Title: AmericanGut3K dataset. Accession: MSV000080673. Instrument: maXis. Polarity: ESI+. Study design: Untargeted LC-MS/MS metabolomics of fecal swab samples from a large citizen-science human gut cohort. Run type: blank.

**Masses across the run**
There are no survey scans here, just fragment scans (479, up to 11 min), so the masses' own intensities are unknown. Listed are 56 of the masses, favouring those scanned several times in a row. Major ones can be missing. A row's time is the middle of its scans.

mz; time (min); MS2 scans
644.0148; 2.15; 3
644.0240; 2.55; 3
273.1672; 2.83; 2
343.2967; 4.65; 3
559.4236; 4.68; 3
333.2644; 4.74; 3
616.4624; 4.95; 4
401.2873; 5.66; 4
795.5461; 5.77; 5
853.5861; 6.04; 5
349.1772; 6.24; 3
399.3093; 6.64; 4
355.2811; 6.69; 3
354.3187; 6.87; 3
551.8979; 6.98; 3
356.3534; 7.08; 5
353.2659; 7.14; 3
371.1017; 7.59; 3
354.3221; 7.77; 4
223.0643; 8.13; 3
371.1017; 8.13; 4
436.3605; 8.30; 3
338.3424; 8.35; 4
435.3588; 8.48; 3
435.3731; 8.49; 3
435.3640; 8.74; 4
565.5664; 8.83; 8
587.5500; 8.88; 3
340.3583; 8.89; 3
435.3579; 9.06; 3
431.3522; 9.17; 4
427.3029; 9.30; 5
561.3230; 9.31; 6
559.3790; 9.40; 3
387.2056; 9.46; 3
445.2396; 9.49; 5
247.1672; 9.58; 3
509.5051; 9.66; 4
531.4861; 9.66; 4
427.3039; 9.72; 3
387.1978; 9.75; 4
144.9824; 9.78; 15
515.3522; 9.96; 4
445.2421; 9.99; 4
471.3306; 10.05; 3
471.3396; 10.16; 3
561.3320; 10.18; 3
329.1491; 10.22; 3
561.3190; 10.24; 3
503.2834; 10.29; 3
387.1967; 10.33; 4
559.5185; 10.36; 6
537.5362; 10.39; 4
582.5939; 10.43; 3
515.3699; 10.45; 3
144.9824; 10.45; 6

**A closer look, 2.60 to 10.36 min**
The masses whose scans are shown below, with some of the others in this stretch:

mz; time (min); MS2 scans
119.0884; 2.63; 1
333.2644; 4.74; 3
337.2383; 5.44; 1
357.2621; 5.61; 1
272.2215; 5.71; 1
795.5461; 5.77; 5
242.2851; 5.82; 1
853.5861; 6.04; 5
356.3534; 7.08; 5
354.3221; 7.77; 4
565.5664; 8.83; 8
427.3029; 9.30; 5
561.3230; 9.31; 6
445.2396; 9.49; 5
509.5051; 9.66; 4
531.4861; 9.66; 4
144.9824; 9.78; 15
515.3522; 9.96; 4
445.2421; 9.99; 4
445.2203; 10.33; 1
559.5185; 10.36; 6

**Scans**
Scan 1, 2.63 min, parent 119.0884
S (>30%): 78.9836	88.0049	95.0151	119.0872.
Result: Tentative composition C6H15S+.

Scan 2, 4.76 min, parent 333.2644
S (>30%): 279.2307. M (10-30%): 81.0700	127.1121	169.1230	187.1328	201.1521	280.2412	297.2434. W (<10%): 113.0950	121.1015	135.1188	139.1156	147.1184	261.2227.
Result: C18H37O5+; most likely C18H36O5 as [M+H]+. No structure assigned. (p = 0.95). Class: Fatty Acyls.
Ranked candidates for C18H36O5 [M+H]+:
  10,11,12-trihydroxyoctadecanoic acid, CCCCCCC(O)C(O)C(O)CCCCCCCCC(=O)O (9%)
  9,11,12-trihydroxyoctadecanoic acid, CCCCCCC(O)C(O)CC(O)CCCCCCCC(=O)O (4%)
  9,10,12-trihydroxyoctadecanoic acid, CCCCCCC(O)CC(O)C(O)CCCCCCCC(=O)O (4%)
  Isophloionolic acid, O=C(O)CCCCCCCC(O)C(O)CCCCCCCCO (3%)
  none of these (80%)

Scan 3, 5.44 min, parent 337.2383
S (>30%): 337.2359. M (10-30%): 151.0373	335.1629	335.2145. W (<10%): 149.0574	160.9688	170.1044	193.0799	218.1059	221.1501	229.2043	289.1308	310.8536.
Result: Tentative composition C20H33O4+. This scan alone may not settle the call.

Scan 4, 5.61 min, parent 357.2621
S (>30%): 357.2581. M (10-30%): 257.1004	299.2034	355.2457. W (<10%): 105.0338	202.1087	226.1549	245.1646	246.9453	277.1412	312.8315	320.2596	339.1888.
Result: Tentative composition C18H38NaO5+. This ion alone may not settle the call.

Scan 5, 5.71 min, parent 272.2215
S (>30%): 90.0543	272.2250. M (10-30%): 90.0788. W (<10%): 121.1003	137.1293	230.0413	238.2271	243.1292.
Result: C15H30NO3+; most likely C15H29NO3 as [M+H]+. No structure assigned. (p = 0.94)

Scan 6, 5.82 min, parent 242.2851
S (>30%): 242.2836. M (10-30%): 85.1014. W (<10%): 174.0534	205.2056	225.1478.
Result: Ion formula C16H36N+; adduct and structure open. (p = 0.95) Class: Organonitrogen compounds.

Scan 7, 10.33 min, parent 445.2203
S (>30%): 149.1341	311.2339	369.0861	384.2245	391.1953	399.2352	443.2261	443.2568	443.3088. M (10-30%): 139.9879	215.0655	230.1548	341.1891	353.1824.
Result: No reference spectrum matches. No formula scored well.

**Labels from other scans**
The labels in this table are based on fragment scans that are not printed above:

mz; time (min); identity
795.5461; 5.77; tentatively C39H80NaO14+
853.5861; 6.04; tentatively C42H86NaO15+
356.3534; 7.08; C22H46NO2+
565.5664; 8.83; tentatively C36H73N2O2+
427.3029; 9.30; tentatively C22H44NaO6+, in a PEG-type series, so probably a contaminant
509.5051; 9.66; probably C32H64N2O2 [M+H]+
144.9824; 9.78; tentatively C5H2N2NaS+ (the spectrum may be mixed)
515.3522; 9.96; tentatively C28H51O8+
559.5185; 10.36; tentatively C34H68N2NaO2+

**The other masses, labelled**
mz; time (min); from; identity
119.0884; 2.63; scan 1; tentatively C6H15S+
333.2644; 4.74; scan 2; probably C18H36O5 [M+H]+
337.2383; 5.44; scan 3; tentatively C20H33O4+
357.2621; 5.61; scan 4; tentatively C18H38NaO5+
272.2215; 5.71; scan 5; probably C15H29NO3 [M+H]+
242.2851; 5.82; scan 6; C16H36N+
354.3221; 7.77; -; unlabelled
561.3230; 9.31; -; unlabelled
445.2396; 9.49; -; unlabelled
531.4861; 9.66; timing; probably [M+Na]+ of the molecule that gives 509.5051 (C32H64N2O2)
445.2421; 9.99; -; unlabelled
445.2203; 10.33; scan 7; unlabelled

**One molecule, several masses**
- At 9.66 min, 2 masses probably come from one molecule, C32H64N2O2: 509.5051 [M+H]+ and 531.4861 [M+Na]+.